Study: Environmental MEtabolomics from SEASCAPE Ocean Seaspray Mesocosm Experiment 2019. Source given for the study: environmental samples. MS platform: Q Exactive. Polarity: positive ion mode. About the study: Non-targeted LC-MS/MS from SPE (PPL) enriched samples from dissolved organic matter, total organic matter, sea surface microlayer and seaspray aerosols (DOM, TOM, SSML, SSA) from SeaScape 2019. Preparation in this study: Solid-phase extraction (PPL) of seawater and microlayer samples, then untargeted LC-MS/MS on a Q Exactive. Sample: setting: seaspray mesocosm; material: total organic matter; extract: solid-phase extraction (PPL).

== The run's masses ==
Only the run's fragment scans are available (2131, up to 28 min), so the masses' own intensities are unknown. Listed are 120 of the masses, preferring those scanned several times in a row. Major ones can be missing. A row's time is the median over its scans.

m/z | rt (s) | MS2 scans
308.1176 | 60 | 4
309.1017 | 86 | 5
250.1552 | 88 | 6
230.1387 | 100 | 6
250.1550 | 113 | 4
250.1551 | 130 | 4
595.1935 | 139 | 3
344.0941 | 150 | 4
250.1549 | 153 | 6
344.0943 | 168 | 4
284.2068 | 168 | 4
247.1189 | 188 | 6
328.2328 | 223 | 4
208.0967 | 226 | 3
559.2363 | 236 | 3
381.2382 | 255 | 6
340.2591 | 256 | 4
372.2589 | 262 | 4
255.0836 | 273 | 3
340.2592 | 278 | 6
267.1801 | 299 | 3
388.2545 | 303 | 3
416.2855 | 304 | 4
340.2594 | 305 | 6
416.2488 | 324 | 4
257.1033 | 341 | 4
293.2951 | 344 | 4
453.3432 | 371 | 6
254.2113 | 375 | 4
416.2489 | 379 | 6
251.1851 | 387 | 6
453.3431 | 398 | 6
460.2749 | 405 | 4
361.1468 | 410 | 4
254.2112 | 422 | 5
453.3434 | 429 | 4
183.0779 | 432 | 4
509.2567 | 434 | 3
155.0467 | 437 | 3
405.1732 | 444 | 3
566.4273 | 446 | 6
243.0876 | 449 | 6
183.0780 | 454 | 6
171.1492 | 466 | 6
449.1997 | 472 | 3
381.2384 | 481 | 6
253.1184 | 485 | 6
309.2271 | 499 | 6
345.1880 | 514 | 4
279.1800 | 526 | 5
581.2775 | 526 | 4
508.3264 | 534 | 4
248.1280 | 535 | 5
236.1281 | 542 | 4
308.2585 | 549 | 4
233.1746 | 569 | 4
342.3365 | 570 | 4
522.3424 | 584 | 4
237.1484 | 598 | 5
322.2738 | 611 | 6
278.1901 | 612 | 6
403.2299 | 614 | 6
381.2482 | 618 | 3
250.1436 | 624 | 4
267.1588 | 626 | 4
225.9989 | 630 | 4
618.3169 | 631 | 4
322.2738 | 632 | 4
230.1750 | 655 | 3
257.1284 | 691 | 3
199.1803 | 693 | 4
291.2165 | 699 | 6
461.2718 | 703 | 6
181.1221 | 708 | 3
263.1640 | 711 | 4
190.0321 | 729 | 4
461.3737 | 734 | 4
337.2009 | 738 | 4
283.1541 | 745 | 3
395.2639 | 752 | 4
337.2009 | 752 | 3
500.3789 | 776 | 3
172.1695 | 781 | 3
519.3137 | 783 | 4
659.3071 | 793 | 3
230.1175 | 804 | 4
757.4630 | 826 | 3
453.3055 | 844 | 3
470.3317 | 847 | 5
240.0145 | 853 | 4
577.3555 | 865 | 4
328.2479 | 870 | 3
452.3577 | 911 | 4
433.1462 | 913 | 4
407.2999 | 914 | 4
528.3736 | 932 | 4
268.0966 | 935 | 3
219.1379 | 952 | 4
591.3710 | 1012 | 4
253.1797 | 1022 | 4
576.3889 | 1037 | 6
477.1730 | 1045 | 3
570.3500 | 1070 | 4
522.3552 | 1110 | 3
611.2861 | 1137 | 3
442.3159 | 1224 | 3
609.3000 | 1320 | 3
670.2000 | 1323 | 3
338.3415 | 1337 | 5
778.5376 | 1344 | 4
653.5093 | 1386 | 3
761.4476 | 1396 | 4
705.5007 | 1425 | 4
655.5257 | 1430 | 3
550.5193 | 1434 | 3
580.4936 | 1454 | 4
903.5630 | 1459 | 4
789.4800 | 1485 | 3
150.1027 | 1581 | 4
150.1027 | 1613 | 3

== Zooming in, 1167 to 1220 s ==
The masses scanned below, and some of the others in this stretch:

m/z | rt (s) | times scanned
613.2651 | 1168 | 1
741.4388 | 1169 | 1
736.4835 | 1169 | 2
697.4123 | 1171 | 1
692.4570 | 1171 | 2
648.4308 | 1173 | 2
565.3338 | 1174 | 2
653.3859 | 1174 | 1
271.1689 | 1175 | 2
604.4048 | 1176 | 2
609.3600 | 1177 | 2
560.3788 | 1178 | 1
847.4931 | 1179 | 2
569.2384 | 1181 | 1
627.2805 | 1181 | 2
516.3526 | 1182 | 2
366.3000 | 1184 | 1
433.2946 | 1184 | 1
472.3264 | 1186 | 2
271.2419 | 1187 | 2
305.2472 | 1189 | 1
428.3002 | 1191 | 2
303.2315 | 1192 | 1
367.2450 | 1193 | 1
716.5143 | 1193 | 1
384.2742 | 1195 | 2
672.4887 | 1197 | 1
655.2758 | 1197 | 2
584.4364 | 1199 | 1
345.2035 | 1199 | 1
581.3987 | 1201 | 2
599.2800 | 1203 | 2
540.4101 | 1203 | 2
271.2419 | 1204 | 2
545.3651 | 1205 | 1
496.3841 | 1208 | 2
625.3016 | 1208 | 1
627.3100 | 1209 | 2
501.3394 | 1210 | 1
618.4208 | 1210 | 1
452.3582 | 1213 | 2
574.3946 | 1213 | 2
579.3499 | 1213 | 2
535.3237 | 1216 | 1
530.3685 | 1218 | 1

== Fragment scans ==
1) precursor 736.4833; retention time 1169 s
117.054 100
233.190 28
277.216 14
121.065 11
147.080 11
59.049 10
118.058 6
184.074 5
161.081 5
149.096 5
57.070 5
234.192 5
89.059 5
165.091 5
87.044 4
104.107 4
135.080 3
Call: Ion C37H70NO13+, likely [M+NH4]+ of C37H66O13; structure open. Estimated probability 0.98.
Structure candidates for C37H66O13 [M+NH4]+, most likely first: CCCCCCCCc1ccc(OCCOCCOCCOCCOCCOCCOCCOCCOCCOCCOCC(=O)OC)cc1 21%; COC(=O)COCCOCCOCCOCCOCCOCCOCCOCCOCCOCCOc1ccc(C(C)(C)CC(C)(C)C)cc1 (in silico) 7%; other 72%
Assigned peaks: 57.070 C4H9+; 59.049 C3H7O+; 87.044 C4H7O2+; 89.059 C4H9O2+; 117.054 C5H9O3+; 121.065 C8H9O+; 147.080 C10H11O+; 149.096 C10H13O+; 161.081 C7H13O4+; 165.091 C10H13O2+; 233.190 C16H25O+; 277.216 C18H29O2+

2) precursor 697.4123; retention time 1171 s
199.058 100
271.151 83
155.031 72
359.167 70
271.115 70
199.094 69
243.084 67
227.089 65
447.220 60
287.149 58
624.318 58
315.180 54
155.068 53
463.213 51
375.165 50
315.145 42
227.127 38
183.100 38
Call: Ion C35H62NaO12+, likely [M+Na]+ of C35H62O12; structure open. Another ion of the same compound would help confirm this. Estimated probability 0.93.
Assigned peaks: 155.031 C5H8NaO4+; 155.068 C6H12NaO3+; 183.100 C8H16NaO3+; 199.058 C7H12NaO5+; 199.094 C8H16NaO4+; 227.089 C9H16NaO5+; 227.127 C12H19O4+; 243.084 C9H16NaO6+; 271.115 C11H20NaO6+; 271.151 C12H24NaO5+; 287.149 C14H23O6+; 315.180 C16H27O6+; 359.167 C15H28NaO8+; 375.165 C17H27O9+; 447.220 C19H36NaO10+

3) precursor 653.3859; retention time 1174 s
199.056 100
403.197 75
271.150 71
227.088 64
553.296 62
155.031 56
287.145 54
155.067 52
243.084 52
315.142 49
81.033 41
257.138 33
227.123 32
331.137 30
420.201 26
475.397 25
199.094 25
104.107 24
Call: The ion is C33H58NaO11+. Another ion of the same compound would help confirm this.

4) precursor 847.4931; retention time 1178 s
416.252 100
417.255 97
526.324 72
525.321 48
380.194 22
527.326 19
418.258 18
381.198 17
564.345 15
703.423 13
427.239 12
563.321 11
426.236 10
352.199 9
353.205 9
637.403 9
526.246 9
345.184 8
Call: Ion C44H68N6NaO9+, likely [M+Na]+ of C44H68N6O9; structure open. A better scan would help confirm this. Estimated probability 0.75.
Assigned peaks: 352.199 C19H27N3NaO2+; 380.194 C20H27N3NaO3+; 381.198 C14H29N4O8+; 416.252 C21H35N3NaO4+; 703.423 C35H60N4NaO9+

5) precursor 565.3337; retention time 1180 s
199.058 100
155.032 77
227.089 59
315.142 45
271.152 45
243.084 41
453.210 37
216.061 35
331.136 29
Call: Best ion formula, uncertain: C29H50NaO9+. A better scan would help confirm this. Estimated probability 0.67.
Assigned peaks: 155.032 C5H8NaO4+; 199.058 C7H12NaO5+; 227.089 C9H16NaO5+; 243.084 C9H16NaO6+; 271.152 C12H24NaO5+; 315.142 C13H24NaO7+; 331.136 C13H24NaO8+; 453.210 C21H34NaO9+

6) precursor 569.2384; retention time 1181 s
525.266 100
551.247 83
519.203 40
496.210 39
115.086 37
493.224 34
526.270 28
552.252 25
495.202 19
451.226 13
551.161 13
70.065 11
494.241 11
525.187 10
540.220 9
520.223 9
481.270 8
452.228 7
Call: The ion is C32H33N4O6+. A better scan would help confirm this.

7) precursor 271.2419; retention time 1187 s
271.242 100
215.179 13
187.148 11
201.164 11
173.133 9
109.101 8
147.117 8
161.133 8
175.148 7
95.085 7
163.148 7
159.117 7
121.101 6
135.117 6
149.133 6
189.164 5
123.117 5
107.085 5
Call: The ion is C20H31+. Estimated probability 1.00.
Assigned peaks: 95.085 C7H11+; 107.085 C8H11+; 109.101 C8H13+; 121.101 C9H13+; 123.117 C9H15+; 135.117 C10H15+; 147.117 C11H15+; 149.133 C11H17+; 159.117 C12H15+; 161.133 C12H17+; 163.148 C12H19+; 173.133 C13H17+ loss of C7H14; 175.148 C13H19+ loss of C7H12; 187.148 C14H19+ loss of C6H12; 189.164 C14H21+ loss of C6H10; 201.164 C15H21+ loss of C5H10; 215.179 C16H23+ loss of C4H8; 271.242 C20H31+ (precursor)

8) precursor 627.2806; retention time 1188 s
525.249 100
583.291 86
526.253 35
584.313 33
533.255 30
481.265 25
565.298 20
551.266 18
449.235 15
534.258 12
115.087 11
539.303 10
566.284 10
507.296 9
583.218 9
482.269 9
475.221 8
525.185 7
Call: Best ion formula, uncertain: C35H39N4O7+. Estimated probability 0.51.
Assigned peaks: 115.087 C5H11N2O+; 449.235 C31H31NO2+•; 525.249 C31H33N4O4+; 539.303 C33H39N4O3+ loss of C2O4; 583.218 C32H31N4O7+ loss of C3H8; 583.291 C34H39N4O5+ loss of CO2

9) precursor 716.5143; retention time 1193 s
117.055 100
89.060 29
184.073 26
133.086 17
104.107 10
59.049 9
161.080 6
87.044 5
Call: Tentatively CCCCCCCCCCCCOCCOCCOCCOCCOCCOCCOCCOCCOCCOCCOCC(=O)OC or a related isomer (C35H70O13, [M+NH4]+). Estimated probability 0.62.
Assigned peaks: 59.049 C3H7O+; 87.044 C4H7O2+; 89.060 C4H9O2+; 117.055 C5H9O3+; 133.086 C6H13O3+; 161.080 C7H13O4+

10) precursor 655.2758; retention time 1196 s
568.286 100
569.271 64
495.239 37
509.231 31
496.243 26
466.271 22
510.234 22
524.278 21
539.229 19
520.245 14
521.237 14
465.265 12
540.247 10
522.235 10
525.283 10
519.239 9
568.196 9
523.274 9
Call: Best ion formula, uncertain: C36H39N4O8+. A better scan would help confirm this.

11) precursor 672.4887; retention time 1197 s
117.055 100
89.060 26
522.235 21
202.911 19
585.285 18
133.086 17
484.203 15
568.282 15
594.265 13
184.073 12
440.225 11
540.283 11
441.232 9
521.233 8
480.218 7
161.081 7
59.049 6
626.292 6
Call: Best ion formula, uncertain: C33H70NO12+. Estimated probability 0.63.
Assigned peaks: 59.049 C3H7O+; 89.060 C4H9O2+; 117.055 C5H9O3+; 133.086 C6H13O3+; 161.081 C7H13O4+

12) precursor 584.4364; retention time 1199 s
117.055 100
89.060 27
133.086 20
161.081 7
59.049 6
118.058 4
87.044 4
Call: Tentatively CCCCCCCCCCCCOCCOCCOCCOCCOCCOCCOCCOCC(=O)OC or a related isomer (C29H58O10, [M+NH4]+). Estimated probability 0.62. Likely class: Carboxylic acids and derivatives.
Assigned peaks: 59.049 C3H7O+; 89.060 C4H9O2+; 117.055 C5H9O3+; 133.086 C6H13O3+; 161.081 C7H13O4+

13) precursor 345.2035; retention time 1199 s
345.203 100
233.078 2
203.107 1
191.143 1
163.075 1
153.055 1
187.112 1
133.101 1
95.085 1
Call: Best ion formula, uncertain: C19H30NaO4+. Estimated probability 0.74.
Assigned peaks: 95.085 C7H11+; 133.101 C10H13+; 153.055 C8H9O3+; 163.075 C10H11O2+; 187.112 C13H15O+; 191.143 C13H19O+; 203.107 C13H15O2+; 233.078 C11H14NaO4+; 345.203 C19H30NaO4+ (precursor)

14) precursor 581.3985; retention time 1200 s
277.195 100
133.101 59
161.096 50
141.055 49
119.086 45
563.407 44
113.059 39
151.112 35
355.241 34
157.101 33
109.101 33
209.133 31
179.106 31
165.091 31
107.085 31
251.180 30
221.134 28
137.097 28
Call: Best ion formula, uncertain: C40H53O3+. Another ion of the same compound would help confirm this. Estimated probability 0.74.
Assigned peaks: 107.085 C8H11+; 109.101 C8H13+; 113.059 C6H9O2+; 119.086 C9H11+; 133.101 C10H13+; 137.097 C9H13O+; 141.055 C7H9O3+; 151.112 C10H15O+; 157.101 C12H13+; 161.096 C11H13O+; 165.091 C10H13O2+; 179.106 C11H15O2+; 209.133 C16H17+; 251.180 C19H23+; 277.195 C21H25+; 355.241 C27H31+

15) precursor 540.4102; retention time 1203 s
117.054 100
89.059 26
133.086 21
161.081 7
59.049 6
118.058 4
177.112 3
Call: Likely CCCCCCCCCCCCOCCOCCOCCOCCOCCOCCOCC(=O)OC or a close isomer (C27H54O9, [M+NH4]+). Estimated probability 0.76.
Assigned peaks: 59.049 C3H7O+; 89.059 C4H9O2+; 117.054 C5H9O3+; 133.086 C6H13O3+; 161.081 C7H13O4+

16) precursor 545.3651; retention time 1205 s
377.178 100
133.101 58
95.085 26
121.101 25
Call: Elutes with scan 15, and together they fit one molecule, C27H54O9, as [M+NH4]+ there and [M+Na]+ here. Likely CCCCCCCCCCCCOCCOCCOCCOCCOCCOCCOCC(=O)OC or a close isomer (C27H54O9, [M+Na]+). Another ion of the same compound would help confirm this. Estimated probability 0.71.
Assigned peaks: 95.085 C7H11+; 121.101 C9H13+; 133.101 C10H13+; 377.178 C15H30NaO9+

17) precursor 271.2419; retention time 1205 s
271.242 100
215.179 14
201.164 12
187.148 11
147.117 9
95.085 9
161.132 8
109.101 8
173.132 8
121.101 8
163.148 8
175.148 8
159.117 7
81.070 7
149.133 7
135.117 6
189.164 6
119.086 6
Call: The ion is C20H31+. Estimated probability 1.00.
Assigned peaks: 81.070 C6H9+; 95.085 C7H11+; 109.101 C8H13+; 119.086 C9H11+; 121.101 C9H13+; 135.117 C10H15+; 147.117 C11H15+; 149.133 C11H17+; 159.117 C12H15+; 161.132 C12H17+; 163.148 C12H19+; 173.132 C13H17+ loss of C7H14; 175.148 C13H19+ loss of C7H12; 187.148 C14H19+ loss of C6H12; 189.164 C14H21+ loss of C6H10; 201.164 C15H21+ loss of C5H10; 215.179 C16H23+ loss of C4H8; 271.242 C20H31+ (precursor)

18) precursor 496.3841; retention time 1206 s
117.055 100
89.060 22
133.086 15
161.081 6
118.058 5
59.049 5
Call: Likely CCCCCCCCCCCCOCCOCCOCCOCCOCCOCC(=O)OC or a close isomer (C25H50O8, [M+NH4]+). Estimated probability 0.73.
Assigned peaks: 59.049 C3H7O+; 89.060 C4H9O2+; 117.055 C5H9O3+; 133.086 C6H13O3+; 161.081 C7H13O4+

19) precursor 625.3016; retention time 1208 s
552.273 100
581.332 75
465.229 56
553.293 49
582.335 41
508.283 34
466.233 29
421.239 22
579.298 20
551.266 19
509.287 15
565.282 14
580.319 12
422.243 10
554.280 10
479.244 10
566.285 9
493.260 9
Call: Ion C36H41N4O6+, likely [M+H]+ of C36H40N4O6; structure open. Estimated probability 0.81.
Structure candidates for C36H40N4O6 [M+H]+, most likely first: C=CC1=C(C)C2=NC1=CC1=NC(=CC3=C(C)C(=C(O)O)C(=N3)C(CC(=O)OCC)=C3NC(=C2)C(C)C3CCC(=O)O)C(CC)=C1C 8%; CCC1=C(C)C2=CC3=C(C=CO)C(C)(O)C(=CC4=NC(=CC5=NC(=CC1=N2)C(C)=C5CCC(=O)OC)C(CCC(=O)OC)=C4C)N3 6%; other 86%
Assigned peaks: 421.239 C28H29N4+; 465.229 C29H29N4O2+; 466.233 C26H32N3O5+; 479.244 C30H31N4O2+; 493.260 C31H33N4O2+; 508.283 C34H38NO3+; 551.266 C33H35N4O4+ loss of C3H6O2; 552.273 C35H38NO5+ loss of CH3N3O; 565.282 C34H37N4O4+ loss of C2H4O2; 579.298 C35H39N4O4+ loss of CH2O2

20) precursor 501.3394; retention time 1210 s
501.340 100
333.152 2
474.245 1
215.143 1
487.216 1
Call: Elutes with scan 18, and together they fit one molecule, C25H50O8, as [M+NH4]+ there and [M+Na]+ here. The ion is then C25H50NaO8+.
Assigned peaks: 215.143 C15H19O+; 333.152 C13H26NaO8+; 501.340 C25H50NaO8+ (precursor)

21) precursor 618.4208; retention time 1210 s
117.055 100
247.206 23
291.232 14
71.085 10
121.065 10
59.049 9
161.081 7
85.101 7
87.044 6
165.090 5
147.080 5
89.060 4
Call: Tentatively CCCCCCCCCc1ccc(OCCOCCOCCOCCOCCOCCOCCOCC(=O)OC)cc1 or a related isomer (C32H56O10, [M+NH4]+). Estimated probability 0.53. Likely class: Phenol ethers.
Structure candidates for C32H56O10 [M+NH4]+, most likely first: CCCCCCCCCc1ccc(OCCOCCOCCOCCOCCOCCOCCOCC(=O)OC)cc1 35%; CCCCCCCCCc1ccc(OCCOCCOCCOCCOCCOCCOCCOCCC(=O)O)cc1 7%; other 58%
Assigned peaks: 59.049 C3H7O+; 71.085 C5H11+; 85.101 C6H13+; 87.044 C4H7O2+; 117.055 C5H9O3+; 121.065 C8H9O+; 147.080 C10H11O+; 161.081 C7H13O4+; 165.090 C10H13O2+; 247.206 C17H27O+; 291.232 C19H31O2+

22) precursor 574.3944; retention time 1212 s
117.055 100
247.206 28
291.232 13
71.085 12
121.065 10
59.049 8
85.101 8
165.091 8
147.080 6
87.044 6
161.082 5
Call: Tentatively CCCCCCCCCc1ccc(OCCOCCOCCOCCOCCOCCOCC(=O)OC)cc1 or a related isomer (C30H52O9, [M+NH4]+). Estimated probability 0.53.
Structure candidates for C30H52O9 [M+NH4]+, most likely first: CCCCCCCCCc1ccc(OCCOCCOCCOCCOCCOCCOCC(=O)OC)cc1 41%; CCCCCCCCCc1ccc(OCCOCCOCCOCCOCCOCCOCCC(=O)O)cc1 19%; other 40%
Assigned peaks: 59.049 C3H7O+; 71.085 C5H11+; 85.101 C6H13+; 87.044 C4H7O2+; 117.055 C5H9O3+; 121.065 C8H9O+; 147.080 C10H11O+; 165.091 C10H13O2+; 247.206 C17H27O+; 291.232 C19H31O2+

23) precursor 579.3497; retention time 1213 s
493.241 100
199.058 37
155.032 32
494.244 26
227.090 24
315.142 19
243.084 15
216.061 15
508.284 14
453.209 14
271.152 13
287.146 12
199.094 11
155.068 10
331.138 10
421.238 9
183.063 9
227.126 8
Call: Elutes with scan 22, and the two masses fit one molecule, C30H52O9, as [M+NH4]+ there and [M+Na]+ here. Tentatively CCCCCCCCCc1ccc(OCCOCCOCCOCCOCCOCCOCC(=O)OC)cc1 or a related isomer (C30H52O9, [M+Na]+). Another ion of the same compound would help confirm this. Estimated probability 0.52.
Assigned peaks: 155.032 C5H8NaO4+; 155.068 C6H12NaO3+; 183.063 C7H12NaO4+; 199.058 C7H12NaO5+; 199.094 C8H16NaO4+; 227.090 C9H16NaO5+; 227.126 C10H20NaO4+; 243.084 C9H16NaO6+; 271.152 C12H24NaO5+; 287.146 C12H24NaO6+; 315.142 C13H24NaO7+; 331.138 C15H23O8+; 453.209 C21H34NaO9+; 493.241 C24H38NaO9+ loss of C6H14

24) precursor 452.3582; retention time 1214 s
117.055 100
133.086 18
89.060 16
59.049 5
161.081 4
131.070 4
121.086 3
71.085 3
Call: Tentatively CCCCCCCCCCCCOCCOCCOCCOCCOCC(=O)OC or a related isomer (C23H46O7, [M+NH4]+). Estimated probability 0.62. Likely class: Carboxylic acids and derivatives.
Assigned peaks: 59.049 C3H7O+; 89.060 C4H9O2+; 117.055 C5H9O3+; 133.086 C6H13O3+; 161.081 C7H13O4+

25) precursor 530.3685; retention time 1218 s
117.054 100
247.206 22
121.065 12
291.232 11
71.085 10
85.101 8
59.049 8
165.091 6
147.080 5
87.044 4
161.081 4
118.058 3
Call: Tentatively CCCCCCCCCc1ccc(OCCOCCOCCOCCOCCOCC(=O)OC)cc1 or a related isomer (C28H48O8, [M+NH4]+). Estimated probability 0.51.
Structure candidates for C28H48O8 [M+NH4]+, most likely first: CCCCCCCCCc1ccc(OCCOCCOCCOCCOCCOCC(=O)OC)cc1 27%; CCCCCCC(C)(C)c1ccc(OCCOCCOCCOCCOCCOCC(=O)OC)cc1 (in silico) 9%; other 64%
Assigned peaks: 59.049 C3H7O+; 71.085 C5H11+; 85.101 C6H13+; 87.044 C4H7O2+; 117.054 C5H9O3+; 121.065 C8H9O+; 147.080 C10H11O+; 165.091 C10H13O2+; 247.206 C17H27O+; 291.232 C19H31O2+

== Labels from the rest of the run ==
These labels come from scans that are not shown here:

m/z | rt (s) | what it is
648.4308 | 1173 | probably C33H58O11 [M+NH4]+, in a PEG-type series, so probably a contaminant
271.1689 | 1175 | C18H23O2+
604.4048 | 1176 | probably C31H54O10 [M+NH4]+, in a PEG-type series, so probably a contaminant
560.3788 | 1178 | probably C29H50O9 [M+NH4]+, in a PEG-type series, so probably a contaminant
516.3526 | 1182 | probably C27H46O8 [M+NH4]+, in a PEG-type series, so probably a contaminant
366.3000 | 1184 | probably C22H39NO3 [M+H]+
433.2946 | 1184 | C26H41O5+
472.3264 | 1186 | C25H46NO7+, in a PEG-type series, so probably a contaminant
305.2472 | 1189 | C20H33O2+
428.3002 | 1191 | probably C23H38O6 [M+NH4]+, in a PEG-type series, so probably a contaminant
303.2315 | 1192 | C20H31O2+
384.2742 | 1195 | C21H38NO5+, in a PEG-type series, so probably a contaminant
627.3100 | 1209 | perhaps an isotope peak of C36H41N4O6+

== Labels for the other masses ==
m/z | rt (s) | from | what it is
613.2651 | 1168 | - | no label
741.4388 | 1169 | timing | probably [M+Na]+ of the molecule that gives 736.4835 (C37H66O13), in a PEG-type series, so probably a contaminant
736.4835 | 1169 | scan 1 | probably C37H66O13 [M+NH4]+, in a PEG-type series, so probably a contaminant
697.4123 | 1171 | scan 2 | probably C35H62O12 [M+Na]+, in a PEG-type series, so probably a contaminant
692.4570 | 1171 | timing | probably [M+NH4]+ of the molecule that gives 697.4123 (C35H62O12), in a PEG-type series, so probably a contaminant
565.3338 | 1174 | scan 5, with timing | probably [M+Na]+ of the molecule that gives 560.3788 (C29H50O9), in a PEG-type series, so probably a contaminant
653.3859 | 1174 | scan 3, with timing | probably [M+Na]+ of the molecule that gives 648.4308 (C33H58O11), in a PEG-type series, so probably a contaminant
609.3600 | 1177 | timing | probably [M+Na]+ of the molecule that gives 604.4048 (C31H54O10), in a PEG-type series, so probably a contaminant
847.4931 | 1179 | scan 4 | probably C44H68N6O9 [M+Na]+
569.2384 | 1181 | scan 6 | probably C32H33N4O6+
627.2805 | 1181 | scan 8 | tentatively C35H39N4O7+
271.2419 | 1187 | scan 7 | C20H31+
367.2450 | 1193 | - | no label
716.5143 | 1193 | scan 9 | tentatively CCCCCCCCCCCCOCCOCCOCCOCCOCCOCCOCCOCCOCCOCCOCC(=O)OC or an isomer, C35H70O13 [M+NH4]+, usually a lab contaminant
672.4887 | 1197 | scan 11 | tentatively C33H70NO12+
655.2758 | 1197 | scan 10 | tentatively C36H39N4O8+
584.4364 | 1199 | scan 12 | tentatively CCCCCCCCCCCCOCCOCCOCCOCCOCCOCCOCCOCC(=O)OC or an isomer, C29H58O10 [M+NH4]+, usually a lab contaminant
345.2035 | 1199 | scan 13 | tentatively C19H30NaO4+
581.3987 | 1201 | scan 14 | tentatively C40H53O3+
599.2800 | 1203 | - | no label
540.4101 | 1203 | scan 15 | likely CCCCCCCCCCCCOCCOCCOCCOCCOCCOCCOCC(=O)OC or an isomer, C27H54O9 [M+NH4]+, usually a lab contaminant
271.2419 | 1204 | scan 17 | C20H31+
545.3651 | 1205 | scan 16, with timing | probably [M+Na]+ of the molecule that gives 540.4101 (likely CCCCCCCCCCCCOCCOCCOCCOCCOCCOCCOCC(=O)OC or an isomer), usually a lab contaminant
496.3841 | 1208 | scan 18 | likely CCCCCCCCCCCCOCCOCCOCCOCCOCCOCC(=O)OC or an isomer, C25H50O8 [M+NH4]+, usually a lab contaminant
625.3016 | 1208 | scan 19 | probably C36H40N4O6 [M+H]+
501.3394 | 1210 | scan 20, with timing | probably [M+Na]+ of the molecule that gives 496.3841 (likely CCCCCCCCCCCCOCCOCCOCCOCCOCCOCC(=O)OC or an isomer), usually a lab contaminant
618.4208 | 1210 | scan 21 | tentatively CCCCCCCCCc1ccc(OCCOCCOCCOCCOCCOCCOCCOCC(=O)OC)cc1 or an isomer, C32H56O10 [M+NH4]+, usually a lab contaminant
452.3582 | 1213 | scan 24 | tentatively CCCCCCCCCCCCOCCOCCOCCOCCOCC(=O)OC or an isomer, C23H46O7 [M+NH4]+, usually a lab contaminant
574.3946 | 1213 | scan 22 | tentatively CCCCCCCCCc1ccc(OCCOCCOCCOCCOCCOCCOCC(=O)OC)cc1 or an isomer, C30H52O9 [M+NH4]+, usually a lab contaminant
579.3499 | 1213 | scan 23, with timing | probably [M+Na]+ of the molecule that gives 574.3946 (C30H52O9), usually a lab contaminant
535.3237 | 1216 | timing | probably [M+Na]+ of the molecule that gives 530.3685 (tentatively CCCCCCCCCc1ccc(OCCOCCOCCOCCOCCOCC(=O)OC)cc1 or an isomer), usually a lab contaminant
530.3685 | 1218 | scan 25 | tentatively CCCCCCCCCc1ccc(OCCOCCOCCOCCOCCOCC(=O)OC)cc1 or an isomer, C28H48O8 [M+NH4]+, usually a lab contaminant

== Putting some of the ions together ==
- At 1169 s, 2 masses probably come from one molecule, C37H66O13, in a PEG-type series, so probably a contaminant: 736.4835 [M+NH4]+ and 741.4388 [M+Na]+.
- At 1171 s, 2 masses probably come from one molecule, C35H62O12, in a PEG-type series, so probably a contaminant: 697.4123 [M+Na]+ and 692.4570 [M+NH4]+.
- At 1173 s, 2 masses probably come from one molecule, C33H58O11, in a PEG-type series, so probably a contaminant: 648.4308 [M+NH4]+ and 653.3859 [M+Na]+.
- At 1176 s, 2 masses probably come from one molecule, C31H54O10, in a PEG-type series, so probably a contaminant: 604.4048 [M+NH4]+ and 609.3600 [M+Na]+.
- At 1178 s, 2 masses probably come from one molecule, C29H50O9, in a PEG-type series, so probably a contaminant: 560.3788 [M+NH4]+ and 565.3338 [M+Na]+.
- At 1203 s, 2 masses probably come from one molecule, likely CCCCCCCCCCCCOCCOCCOCCOCCOCCOCCOCC(=O)OC or an isomer (C27H54O9), usually a lab contaminant: 540.4101 [M+NH4]+ and 545.3651 [M+Na]+.
- At 1208 s, 2 masses probably come from one molecule, likely CCCCCCCCCCCCOCCOCCOCCOCCOCCOCC(=O)OC or an isomer (C25H50O8), usually a lab contaminant: 496.3841 [M+NH4]+ and 501.3394 [M+Na]+.
- At 1213 s, 2 masses probably come from one molecule, tentatively CCCCCCCCCc1ccc(OCCOCCOCCOCCOCCOCCOCC(=O)OC)cc1 or an isomer (C30H52O9), usually a lab contaminant: 574.3946 [M+NH4]+ and 579.3499 [M+Na]+.
- At 1218 s, 2 masses probably come from one molecule, tentatively CCCCCCCCCc1ccc(OCCOCCOCCOCCOCCOCC(=O)OC)cc1 or an isomer (C28H48O8), usually a lab contaminant: 530.3685 [M+NH4]+ and 535.3237 [M+Na]+.